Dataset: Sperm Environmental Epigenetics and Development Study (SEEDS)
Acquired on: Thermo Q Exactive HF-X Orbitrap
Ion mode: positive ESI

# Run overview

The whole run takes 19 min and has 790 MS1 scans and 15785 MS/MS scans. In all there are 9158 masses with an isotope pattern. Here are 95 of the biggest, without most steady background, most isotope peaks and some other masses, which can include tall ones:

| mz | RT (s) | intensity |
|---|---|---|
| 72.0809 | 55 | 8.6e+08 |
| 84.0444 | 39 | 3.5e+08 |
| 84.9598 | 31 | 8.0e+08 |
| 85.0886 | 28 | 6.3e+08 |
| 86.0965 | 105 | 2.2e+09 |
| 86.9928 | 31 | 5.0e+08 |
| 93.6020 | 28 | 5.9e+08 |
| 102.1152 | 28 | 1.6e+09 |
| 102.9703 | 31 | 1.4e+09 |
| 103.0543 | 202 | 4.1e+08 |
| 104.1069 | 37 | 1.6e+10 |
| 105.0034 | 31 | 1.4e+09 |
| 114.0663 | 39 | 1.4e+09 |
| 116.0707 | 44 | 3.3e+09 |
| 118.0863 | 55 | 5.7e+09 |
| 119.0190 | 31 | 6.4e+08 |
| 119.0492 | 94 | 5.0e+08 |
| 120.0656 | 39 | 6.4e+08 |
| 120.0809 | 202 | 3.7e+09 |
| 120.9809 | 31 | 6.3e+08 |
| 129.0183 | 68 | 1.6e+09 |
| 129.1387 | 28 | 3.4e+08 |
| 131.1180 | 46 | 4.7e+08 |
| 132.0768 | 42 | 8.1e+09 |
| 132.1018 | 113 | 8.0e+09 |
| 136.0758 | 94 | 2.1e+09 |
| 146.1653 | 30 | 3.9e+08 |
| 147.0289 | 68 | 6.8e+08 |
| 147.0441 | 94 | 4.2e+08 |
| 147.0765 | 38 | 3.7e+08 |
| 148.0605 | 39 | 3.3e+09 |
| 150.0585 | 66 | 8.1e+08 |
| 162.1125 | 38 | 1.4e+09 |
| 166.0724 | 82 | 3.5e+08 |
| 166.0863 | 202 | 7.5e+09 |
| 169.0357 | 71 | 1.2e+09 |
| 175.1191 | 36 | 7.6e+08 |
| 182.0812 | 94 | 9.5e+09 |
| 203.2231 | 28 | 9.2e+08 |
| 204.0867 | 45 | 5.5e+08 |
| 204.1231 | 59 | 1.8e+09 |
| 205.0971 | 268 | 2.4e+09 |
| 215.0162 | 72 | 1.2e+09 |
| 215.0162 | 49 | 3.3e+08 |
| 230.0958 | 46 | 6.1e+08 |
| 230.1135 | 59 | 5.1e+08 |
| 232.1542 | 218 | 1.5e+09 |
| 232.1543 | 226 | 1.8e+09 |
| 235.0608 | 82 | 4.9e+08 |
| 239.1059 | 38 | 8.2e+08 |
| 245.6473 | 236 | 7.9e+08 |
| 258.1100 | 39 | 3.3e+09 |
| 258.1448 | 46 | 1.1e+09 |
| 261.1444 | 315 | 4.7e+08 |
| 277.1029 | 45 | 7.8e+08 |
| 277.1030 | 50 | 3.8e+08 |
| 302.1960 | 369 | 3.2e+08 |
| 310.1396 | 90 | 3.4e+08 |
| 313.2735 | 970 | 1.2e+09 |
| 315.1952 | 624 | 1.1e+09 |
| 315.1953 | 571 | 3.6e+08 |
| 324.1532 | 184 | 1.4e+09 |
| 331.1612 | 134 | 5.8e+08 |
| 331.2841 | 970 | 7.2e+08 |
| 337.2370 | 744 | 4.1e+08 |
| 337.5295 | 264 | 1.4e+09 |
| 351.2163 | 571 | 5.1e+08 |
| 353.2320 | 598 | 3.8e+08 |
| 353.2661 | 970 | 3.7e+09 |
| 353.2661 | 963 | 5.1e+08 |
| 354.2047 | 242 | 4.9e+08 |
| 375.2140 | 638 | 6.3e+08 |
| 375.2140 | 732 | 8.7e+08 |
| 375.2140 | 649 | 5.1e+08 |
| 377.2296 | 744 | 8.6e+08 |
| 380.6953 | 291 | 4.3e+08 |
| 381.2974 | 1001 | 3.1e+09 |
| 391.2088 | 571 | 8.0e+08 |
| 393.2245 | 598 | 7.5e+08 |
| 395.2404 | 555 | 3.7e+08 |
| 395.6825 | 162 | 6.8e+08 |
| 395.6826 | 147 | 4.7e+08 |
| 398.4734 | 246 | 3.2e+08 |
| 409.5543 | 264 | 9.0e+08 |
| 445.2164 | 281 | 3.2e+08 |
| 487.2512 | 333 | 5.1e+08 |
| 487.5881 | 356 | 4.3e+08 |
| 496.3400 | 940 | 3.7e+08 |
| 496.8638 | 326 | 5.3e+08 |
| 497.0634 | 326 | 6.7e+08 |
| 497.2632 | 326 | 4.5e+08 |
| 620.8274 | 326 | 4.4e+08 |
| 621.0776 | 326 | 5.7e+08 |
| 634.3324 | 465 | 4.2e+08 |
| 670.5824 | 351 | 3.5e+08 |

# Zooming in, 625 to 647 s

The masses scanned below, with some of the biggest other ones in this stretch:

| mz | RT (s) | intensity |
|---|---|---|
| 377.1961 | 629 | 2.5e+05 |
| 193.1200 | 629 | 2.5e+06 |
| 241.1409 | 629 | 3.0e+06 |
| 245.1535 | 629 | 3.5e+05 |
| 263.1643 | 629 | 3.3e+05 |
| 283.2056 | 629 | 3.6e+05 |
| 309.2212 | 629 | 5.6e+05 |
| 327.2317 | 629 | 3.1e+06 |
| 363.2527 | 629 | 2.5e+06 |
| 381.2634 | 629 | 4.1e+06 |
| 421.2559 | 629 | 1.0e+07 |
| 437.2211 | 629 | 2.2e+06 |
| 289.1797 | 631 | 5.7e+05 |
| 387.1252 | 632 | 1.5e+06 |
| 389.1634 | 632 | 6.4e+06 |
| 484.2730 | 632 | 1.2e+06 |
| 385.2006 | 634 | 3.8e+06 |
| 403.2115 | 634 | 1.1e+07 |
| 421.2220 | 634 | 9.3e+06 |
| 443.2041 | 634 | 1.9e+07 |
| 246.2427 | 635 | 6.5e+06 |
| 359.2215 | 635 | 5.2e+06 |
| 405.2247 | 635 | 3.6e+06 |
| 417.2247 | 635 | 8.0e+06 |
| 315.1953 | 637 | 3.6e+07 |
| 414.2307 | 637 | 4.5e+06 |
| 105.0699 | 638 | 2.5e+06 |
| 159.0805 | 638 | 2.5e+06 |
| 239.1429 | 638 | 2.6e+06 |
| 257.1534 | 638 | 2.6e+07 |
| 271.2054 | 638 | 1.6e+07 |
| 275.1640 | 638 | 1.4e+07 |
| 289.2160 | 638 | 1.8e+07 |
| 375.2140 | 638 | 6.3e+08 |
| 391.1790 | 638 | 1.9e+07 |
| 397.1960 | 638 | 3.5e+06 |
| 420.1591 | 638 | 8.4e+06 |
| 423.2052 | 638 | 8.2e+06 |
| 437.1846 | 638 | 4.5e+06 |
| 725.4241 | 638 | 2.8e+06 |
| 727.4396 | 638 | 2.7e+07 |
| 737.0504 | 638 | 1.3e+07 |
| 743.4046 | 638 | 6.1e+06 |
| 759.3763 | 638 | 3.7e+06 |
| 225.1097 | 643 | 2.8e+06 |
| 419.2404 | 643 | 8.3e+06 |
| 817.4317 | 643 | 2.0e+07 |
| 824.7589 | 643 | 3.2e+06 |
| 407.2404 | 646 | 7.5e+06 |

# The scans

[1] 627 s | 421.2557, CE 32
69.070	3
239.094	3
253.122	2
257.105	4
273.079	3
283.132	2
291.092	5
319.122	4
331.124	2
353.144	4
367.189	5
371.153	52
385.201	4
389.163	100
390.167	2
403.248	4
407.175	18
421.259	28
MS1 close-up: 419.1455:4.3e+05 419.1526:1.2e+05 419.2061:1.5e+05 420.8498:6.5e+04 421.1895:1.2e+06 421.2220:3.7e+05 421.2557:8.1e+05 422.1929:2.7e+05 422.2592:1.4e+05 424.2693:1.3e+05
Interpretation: Best ion formula, uncertain: C22H38NaO6+. This scan alone may not settle the call. Much of the strong signal is not assigned to this ion. The spectrum may be mixed.

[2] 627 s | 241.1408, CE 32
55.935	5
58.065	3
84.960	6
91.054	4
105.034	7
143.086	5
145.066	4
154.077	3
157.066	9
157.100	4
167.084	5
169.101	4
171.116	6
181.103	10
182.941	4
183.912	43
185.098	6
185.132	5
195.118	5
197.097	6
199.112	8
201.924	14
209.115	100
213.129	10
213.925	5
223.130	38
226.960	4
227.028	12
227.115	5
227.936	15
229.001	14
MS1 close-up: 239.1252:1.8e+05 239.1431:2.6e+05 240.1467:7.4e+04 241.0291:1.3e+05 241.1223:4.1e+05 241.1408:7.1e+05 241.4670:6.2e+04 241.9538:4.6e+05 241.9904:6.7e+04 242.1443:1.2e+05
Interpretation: Best ion formula, uncertain: C17H19O+. What was isolated is the M+2 isotope of that ion.

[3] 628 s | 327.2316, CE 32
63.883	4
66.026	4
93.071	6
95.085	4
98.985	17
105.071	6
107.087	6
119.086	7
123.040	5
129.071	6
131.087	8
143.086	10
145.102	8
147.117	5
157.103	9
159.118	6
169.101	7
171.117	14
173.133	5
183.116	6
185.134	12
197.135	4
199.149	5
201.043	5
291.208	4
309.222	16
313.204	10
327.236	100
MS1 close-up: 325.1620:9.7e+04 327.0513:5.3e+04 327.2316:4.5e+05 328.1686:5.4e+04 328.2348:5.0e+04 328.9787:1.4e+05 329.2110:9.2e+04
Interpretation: Mass differences fit H2O to 309.222. Fragments with one fitting formula: 173.133 C13H17+, 171.117 C13H15+, 147.117 C11H15+, 143.086 C11H11+, 129.071 C10H9+, 119.086 C9H11+. No formula scored well. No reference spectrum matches.

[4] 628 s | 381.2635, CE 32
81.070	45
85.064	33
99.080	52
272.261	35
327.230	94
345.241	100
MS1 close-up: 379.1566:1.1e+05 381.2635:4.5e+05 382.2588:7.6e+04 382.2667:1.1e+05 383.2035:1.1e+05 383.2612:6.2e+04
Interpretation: The ion is C22H37O5+.

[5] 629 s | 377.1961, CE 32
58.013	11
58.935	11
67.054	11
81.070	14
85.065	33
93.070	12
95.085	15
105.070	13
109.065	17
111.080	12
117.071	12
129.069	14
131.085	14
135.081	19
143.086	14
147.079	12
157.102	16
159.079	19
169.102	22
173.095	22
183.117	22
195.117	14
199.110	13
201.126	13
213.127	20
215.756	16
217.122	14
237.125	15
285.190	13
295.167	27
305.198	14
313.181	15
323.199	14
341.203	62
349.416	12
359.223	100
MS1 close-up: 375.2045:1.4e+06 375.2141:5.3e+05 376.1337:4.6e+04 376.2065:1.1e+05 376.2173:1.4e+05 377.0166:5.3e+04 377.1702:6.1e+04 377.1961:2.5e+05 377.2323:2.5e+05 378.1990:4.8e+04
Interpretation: Best ion formula, uncertain: C21H29O6+. The spectrum may be mixed.

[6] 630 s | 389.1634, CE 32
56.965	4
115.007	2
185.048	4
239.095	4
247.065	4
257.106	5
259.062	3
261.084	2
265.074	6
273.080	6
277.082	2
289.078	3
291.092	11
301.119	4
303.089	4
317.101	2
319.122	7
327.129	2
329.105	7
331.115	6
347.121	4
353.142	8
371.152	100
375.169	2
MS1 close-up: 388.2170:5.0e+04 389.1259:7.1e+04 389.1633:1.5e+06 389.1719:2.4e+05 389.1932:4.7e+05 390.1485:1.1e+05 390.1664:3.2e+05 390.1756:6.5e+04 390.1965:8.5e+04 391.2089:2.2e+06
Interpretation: Reads as metal adduct ion. Confidence 0.52.

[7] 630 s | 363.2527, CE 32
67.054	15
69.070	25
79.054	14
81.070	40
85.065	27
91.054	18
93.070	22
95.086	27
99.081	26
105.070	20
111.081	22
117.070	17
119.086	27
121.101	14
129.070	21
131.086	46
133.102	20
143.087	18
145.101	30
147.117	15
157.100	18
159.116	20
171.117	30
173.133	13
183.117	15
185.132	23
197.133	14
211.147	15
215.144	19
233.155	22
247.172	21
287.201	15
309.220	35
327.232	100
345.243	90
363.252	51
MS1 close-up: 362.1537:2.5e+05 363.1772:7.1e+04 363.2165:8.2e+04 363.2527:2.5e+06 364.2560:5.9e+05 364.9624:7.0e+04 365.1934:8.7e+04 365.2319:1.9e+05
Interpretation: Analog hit: Alfaxalone | CC(=O)C1CCC2C3CCC4CC(O)CCC4(C)C3C(=O)CC12C | [M+H]+ | delta +30.0106 | +CH2O. That gives C22H34O4 ([M+H]+). The link is tentative.
Assigned peaks:
363.252 = C22H35O4+ (precursor)
345.243 = C22H33O3+ (H2O lost)
327.232 = C22H31O2+ (2 H2O lost)
309.220 = C22H29O+ (3 H2O lost)
197.133 = C15H17+
185.132 = C14H17+
183.117 = C14H15+
173.133 = C13H17+
171.117 = C13H15+
159.116 = C12H15+
157.100 = C12H13+
147.117 = C11H15+
145.101 = C11H13+
143.087 = C11H11+
133.102 = C10H13+
131.086 = C10H11+
121.101 = C9H13+
119.086 = C9H11+
117.070 = C9H9+
111.081 = C7H11O+
105.070 = C8H9+
99.081 = C6H11O+
95.086 = C7H11+
93.070 = C7H9+
91.054 = C7H7+
85.065 = C5H9O+
81.070 = C6H9+
79.054 = C6H7+
69.070 = C5H9+
67.054 = C5H7+

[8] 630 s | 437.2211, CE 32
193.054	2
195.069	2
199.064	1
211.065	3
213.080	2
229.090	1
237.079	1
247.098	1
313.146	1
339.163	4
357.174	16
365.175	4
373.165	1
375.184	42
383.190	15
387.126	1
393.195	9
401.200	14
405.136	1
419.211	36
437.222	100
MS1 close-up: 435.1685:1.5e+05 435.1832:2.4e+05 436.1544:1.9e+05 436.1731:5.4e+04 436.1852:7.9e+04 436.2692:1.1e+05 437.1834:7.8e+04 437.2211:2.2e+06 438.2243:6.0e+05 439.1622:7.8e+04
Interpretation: Mass differences fit H2O to 419.211, 2 H2O to 401.200, 3 H2O to 383.190. Tentative formulas, best first: C21H33N4O4S+ 0.13. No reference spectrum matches.

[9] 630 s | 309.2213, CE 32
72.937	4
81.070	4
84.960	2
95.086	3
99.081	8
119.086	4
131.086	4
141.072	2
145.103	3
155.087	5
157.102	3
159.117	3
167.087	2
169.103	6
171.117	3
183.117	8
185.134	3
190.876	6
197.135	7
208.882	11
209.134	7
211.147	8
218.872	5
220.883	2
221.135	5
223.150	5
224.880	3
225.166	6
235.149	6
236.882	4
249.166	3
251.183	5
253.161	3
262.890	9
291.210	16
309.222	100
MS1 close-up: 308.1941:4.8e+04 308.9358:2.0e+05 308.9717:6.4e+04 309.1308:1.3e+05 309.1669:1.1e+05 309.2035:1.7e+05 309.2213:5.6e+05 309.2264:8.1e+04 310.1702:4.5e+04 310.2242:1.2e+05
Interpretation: Elutes with scan 7, whose fragments include this mass, so it may be a piece broken off in the ion source. Going by this scan only: Best ion formula, uncertain: C22H29O+. The spectrum may be mixed.

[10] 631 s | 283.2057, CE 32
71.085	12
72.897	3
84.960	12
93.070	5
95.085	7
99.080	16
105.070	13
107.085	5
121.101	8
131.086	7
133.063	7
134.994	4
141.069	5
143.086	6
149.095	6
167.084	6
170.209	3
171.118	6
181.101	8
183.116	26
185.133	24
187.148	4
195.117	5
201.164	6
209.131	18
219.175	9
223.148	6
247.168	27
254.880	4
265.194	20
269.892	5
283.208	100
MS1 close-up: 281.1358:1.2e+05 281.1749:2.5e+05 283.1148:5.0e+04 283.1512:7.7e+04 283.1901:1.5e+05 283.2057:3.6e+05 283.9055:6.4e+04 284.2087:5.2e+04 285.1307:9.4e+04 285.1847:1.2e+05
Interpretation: Mass differences fit H2O to 265.194. Fragments with one fitting formula: 143.086 C11H11+, 131.086 C10H11+, 121.101 C9H13+, 105.070 C8H9+, 99.080 C6H11O+, 93.070 C7H9+, 71.085 C5H11+. No formula scored well. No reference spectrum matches.

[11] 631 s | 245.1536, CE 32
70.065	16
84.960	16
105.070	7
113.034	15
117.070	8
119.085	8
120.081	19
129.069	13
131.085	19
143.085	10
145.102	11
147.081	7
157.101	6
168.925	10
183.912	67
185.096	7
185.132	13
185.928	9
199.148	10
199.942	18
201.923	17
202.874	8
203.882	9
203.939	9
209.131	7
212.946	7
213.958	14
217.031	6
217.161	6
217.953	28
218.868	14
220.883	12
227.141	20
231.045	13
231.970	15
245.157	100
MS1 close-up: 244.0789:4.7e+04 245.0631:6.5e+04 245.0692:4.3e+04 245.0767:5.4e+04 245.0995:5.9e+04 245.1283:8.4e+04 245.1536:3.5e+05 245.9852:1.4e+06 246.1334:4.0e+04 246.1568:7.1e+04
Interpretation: Mass differences fit CH2O2 to 199.148, C2H4O2 to 185.132. Fragments with one fitting formula: 157.101 C12H13+, 145.102 C11H13+, 143.085 C11H11+, 131.085 C10H11+, 119.085 C9H11+, 117.070 C9H9+, 105.070 C8H9+, 70.065 C4H8N+. Often a marker: 70.065 (proline immonium); isomers are possible. No formula scored well. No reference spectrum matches.

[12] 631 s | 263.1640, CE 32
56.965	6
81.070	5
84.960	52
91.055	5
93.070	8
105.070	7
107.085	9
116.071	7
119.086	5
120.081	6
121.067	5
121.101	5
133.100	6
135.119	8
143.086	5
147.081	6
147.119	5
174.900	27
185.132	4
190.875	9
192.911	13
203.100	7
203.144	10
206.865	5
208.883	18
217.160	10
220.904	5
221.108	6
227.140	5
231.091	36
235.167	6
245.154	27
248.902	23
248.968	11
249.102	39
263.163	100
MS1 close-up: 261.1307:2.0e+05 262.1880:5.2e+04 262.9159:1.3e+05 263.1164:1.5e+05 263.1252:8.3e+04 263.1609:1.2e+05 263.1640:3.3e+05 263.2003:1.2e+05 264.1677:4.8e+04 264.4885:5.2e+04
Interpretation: Mass differences fit H2O to 245.154. Fragments with one fitting formula: 143.086 C11H11+, 121.101 C9H13+, 119.086 C9H11+, 107.085 C8H11+, 105.070 C8H9+, 93.070 C7H9+, 81.070 C6H9+. No formula scored well. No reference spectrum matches. The spectrum may be mixed.

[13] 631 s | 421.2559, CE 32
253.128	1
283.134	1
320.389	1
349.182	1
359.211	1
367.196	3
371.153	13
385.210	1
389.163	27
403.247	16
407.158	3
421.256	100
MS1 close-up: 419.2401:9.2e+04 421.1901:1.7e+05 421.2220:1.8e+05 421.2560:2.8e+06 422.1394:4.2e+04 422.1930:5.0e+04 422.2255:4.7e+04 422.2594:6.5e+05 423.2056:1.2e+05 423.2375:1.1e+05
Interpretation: Best ion formula, uncertain: C22H38NaO6+. This scan alone may not settle the call.

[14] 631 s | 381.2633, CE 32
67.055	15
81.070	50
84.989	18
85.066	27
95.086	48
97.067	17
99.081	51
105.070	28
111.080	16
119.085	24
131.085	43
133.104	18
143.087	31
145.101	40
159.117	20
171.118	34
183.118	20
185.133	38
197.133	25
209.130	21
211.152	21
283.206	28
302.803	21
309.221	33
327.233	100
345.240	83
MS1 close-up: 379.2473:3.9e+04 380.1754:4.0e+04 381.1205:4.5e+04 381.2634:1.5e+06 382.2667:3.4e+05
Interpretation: The ion is C22H37O5+. Confidence 0.99.
Assigned peaks:
327.233 = C22H31O2+ (3 H2O lost)
309.221 = C22H29O+
283.206 = C20H27O+
197.133 = C15H17+
185.133 = C14H17+
183.118 = C14H15+
159.117 = C12H15+
145.101 = C11H13+
131.085 = C10H11+
119.085 = C9H11+
111.080 = C7H11O+
105.070 = C8H9+
99.081 = C6H11O+
95.086 = C7H11+
85.066 = C5H9O+
81.070 = C6H9+
67.055 = C5H7+

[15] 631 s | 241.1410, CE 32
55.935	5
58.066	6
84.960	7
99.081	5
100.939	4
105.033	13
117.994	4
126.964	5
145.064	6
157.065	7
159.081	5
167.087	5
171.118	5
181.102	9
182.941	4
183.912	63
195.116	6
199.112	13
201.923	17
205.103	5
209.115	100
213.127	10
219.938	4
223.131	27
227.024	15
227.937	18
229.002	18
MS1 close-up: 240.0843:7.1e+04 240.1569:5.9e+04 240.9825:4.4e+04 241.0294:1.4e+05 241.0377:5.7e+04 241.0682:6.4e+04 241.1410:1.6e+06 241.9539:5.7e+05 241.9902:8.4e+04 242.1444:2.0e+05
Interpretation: Mass differences fit H2O to 223.131, CH4O to 209.115. No formula scored well. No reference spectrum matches.

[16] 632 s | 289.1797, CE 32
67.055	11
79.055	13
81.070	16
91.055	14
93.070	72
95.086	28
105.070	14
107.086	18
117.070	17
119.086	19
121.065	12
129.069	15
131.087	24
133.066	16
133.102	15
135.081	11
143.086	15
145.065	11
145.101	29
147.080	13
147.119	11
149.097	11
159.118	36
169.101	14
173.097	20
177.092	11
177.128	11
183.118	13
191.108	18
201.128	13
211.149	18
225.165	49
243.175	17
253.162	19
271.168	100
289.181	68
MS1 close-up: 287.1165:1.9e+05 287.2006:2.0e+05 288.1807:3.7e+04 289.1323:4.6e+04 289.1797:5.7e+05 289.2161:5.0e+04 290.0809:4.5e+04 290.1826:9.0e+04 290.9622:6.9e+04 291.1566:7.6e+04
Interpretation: The ion is C18H25O3+. Confidence 0.93.
Assigned peaks:
289.181 = C18H25O3+ (precursor)
243.175 = C17H23O+ (CH2O2 lost)
225.165 = C17H21+ (CH2O2 + H2O lost)
211.149 = C16H19+ (C2H6O3 lost)
201.128 = C14H17O+ (C4H8O2 lost)
191.108 = C12H15O2+ (C6H10O lost)
177.128 = C12H17O+
169.101 = C13H13+
147.080 = C10H11O+
145.101 = C11H13+
145.065 = C10H9O+
143.086 = C11H11+
135.081 = C9H11O+
133.102 = C10H13+
133.066 = C9H9O+
129.069 = C10H9+
121.065 = C8H9O+
119.086 = C9H11+
117.070 = C9H9+
107.086 = C8H11+
105.070 = C8H9+
95.086 = C7H11+
93.070 = C7H9+
91.055 = C7H7+
81.070 = C6H9+
79.055 = C6H7+
67.055 = C5H7+

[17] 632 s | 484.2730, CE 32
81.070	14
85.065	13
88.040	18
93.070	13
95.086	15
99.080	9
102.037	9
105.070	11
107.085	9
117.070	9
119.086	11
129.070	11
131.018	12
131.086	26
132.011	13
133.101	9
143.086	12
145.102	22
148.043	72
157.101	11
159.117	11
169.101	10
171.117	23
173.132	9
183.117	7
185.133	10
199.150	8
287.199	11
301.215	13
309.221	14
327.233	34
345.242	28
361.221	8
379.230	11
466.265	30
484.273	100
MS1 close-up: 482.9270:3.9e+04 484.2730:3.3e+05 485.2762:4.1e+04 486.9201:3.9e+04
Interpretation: C25H42NO6S+; most likely C25H41NO6S as [M+H]+. No structure assigned. Confidence 0.82.
Assigned peaks:
484.273 = C25H42NO6S+ (precursor)
379.230 = C22H35O3S+
361.221 = C22H33O2S+
345.242 = C22H33O3+
327.233 = C22H31O2+
309.221 = C22H29O+
185.133 = C14H17+
183.117 = C14H15+
173.132 = C13H17+
171.117 = C13H15+
169.101 = C13H13+
159.117 = C12H15+
157.101 = C12H13+
148.043 = C5H10NO2S+
145.102 = C11H13+
143.086 = C11H11+
133.101 = C10H13+
132.011 = C4H6NO2S+
131.086 = C10H11+
129.070 = C10H9+
119.086 = C9H11+
117.070 = C9H9+
107.085 = C8H11+
105.070 = C8H9+
102.037 = C4H8NS+
99.080 = C6H11O+
95.086 = C7H11+
93.070 = C7H9+
88.040 = C3H6NO2+
85.065 = C5H9O+
81.070 = C6H9+

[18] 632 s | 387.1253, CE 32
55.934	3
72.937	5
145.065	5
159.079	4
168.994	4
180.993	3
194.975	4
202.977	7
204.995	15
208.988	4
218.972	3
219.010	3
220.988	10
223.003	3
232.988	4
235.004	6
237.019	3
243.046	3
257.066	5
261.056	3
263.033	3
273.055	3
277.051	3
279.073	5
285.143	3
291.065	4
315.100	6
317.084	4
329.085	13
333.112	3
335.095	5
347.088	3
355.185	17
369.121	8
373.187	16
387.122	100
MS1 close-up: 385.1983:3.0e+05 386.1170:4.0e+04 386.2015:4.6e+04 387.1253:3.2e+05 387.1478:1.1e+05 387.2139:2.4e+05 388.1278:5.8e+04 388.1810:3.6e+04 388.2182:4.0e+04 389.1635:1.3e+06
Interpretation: Likely iron adduct ion: FeC12H31N2O6S+. Confidence 0.57. The spectrum may be mixed.

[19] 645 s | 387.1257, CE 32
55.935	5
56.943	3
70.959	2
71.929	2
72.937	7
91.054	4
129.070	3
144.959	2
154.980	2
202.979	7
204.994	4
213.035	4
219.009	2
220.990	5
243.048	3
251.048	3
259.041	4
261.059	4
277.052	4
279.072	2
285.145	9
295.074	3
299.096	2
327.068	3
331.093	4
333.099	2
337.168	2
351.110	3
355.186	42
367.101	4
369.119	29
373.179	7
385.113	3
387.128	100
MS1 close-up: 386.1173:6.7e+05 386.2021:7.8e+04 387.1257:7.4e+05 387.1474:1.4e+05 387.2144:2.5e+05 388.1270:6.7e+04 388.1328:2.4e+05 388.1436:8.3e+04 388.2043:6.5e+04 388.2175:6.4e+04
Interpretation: Fragments with one fitting formula: 129.070 C10H9+, 91.054 C7H7+. No formula scored well. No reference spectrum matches.

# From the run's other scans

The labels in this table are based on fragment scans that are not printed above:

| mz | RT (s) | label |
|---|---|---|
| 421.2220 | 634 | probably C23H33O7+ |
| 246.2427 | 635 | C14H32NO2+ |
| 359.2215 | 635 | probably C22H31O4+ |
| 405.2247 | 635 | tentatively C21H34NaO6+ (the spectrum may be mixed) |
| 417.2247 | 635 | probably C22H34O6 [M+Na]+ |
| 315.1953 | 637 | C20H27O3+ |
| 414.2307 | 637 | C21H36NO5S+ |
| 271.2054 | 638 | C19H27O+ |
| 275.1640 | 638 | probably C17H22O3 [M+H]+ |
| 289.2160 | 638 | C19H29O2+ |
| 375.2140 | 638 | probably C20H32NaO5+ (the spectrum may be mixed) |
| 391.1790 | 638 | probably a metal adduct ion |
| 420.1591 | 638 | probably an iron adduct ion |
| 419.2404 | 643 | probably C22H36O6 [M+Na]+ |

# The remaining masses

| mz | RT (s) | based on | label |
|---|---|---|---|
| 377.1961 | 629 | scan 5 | tentatively C21H29O6+ (the spectrum may be mixed) |
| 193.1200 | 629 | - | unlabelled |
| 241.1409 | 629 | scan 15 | unlabelled |
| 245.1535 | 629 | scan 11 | unlabelled |
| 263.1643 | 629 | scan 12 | unlabelled |
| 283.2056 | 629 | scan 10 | unlabelled |
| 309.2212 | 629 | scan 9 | tentatively C22H29O+ (the spectrum may be mixed) |
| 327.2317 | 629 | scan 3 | unlabelled |
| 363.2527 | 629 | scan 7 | probably C22H34O4 [M+H]+ |
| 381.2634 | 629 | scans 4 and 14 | probably C22H37O5+ |
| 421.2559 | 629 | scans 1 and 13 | tentatively C22H38NaO6+ (the spectrum may be mixed) |
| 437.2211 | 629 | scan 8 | unlabelled |
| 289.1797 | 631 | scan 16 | C18H25O3+ |
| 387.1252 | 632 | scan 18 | probably an iron adduct ion |
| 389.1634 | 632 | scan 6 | probably a metal adduct ion |
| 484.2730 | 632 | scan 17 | probably C25H41NO6S [M+H]+ |
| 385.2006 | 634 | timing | probably [M+H-2H2O]+ of the molecule that gives 421.2220 (C23H32O7) |
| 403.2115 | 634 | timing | probably [M+H-H2O]+ of the molecule that gives 421.2220 (C23H32O7) |
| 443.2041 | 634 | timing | probably [M+Na]+ of the molecule that gives 421.2220 (C23H32O7) |
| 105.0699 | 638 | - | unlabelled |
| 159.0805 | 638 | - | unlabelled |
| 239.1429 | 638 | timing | probably [M+H-2H2O]+ of the molecule that gives 275.1640 (C17H22O3) |
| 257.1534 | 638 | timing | probably [M+H-H2O]+ of the molecule that gives 275.1640 (C17H22O3) |
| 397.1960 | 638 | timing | probably [M+2Na-H]+ of the molecule that gives 375.2140 (C20H32O5) |
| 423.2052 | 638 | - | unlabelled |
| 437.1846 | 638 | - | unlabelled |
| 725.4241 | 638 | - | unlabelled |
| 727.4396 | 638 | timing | probably [2M+Na]+ of the molecule that gives 375.2140 (C20H32O5) |
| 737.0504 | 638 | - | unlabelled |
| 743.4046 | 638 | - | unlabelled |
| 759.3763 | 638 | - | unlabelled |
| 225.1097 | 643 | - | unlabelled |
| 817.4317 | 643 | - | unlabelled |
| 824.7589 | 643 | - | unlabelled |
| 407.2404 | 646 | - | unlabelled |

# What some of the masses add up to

- At 634 s, 4 masses probably come from one molecule, C23H32O7: 421.2220 [M+H]+, 443.2041 [M+Na]+, 403.2115 [M+H-H2O]+ and 385.2006 [M+H-2H2O]+.
- At 638 s, 3 masses probably come from one molecule, C17H22O3: 275.1640 [M+H]+, 257.1534 [M+H-H2O]+ and 239.1429 [M+H-2H2O]+.
- At 638 s, 3 masses probably come from one molecule, C20H32O5: 375.2140 [M+Na]+, 397.1960 [M+2Na-H]+ and 727.4396 [2M+Na]+.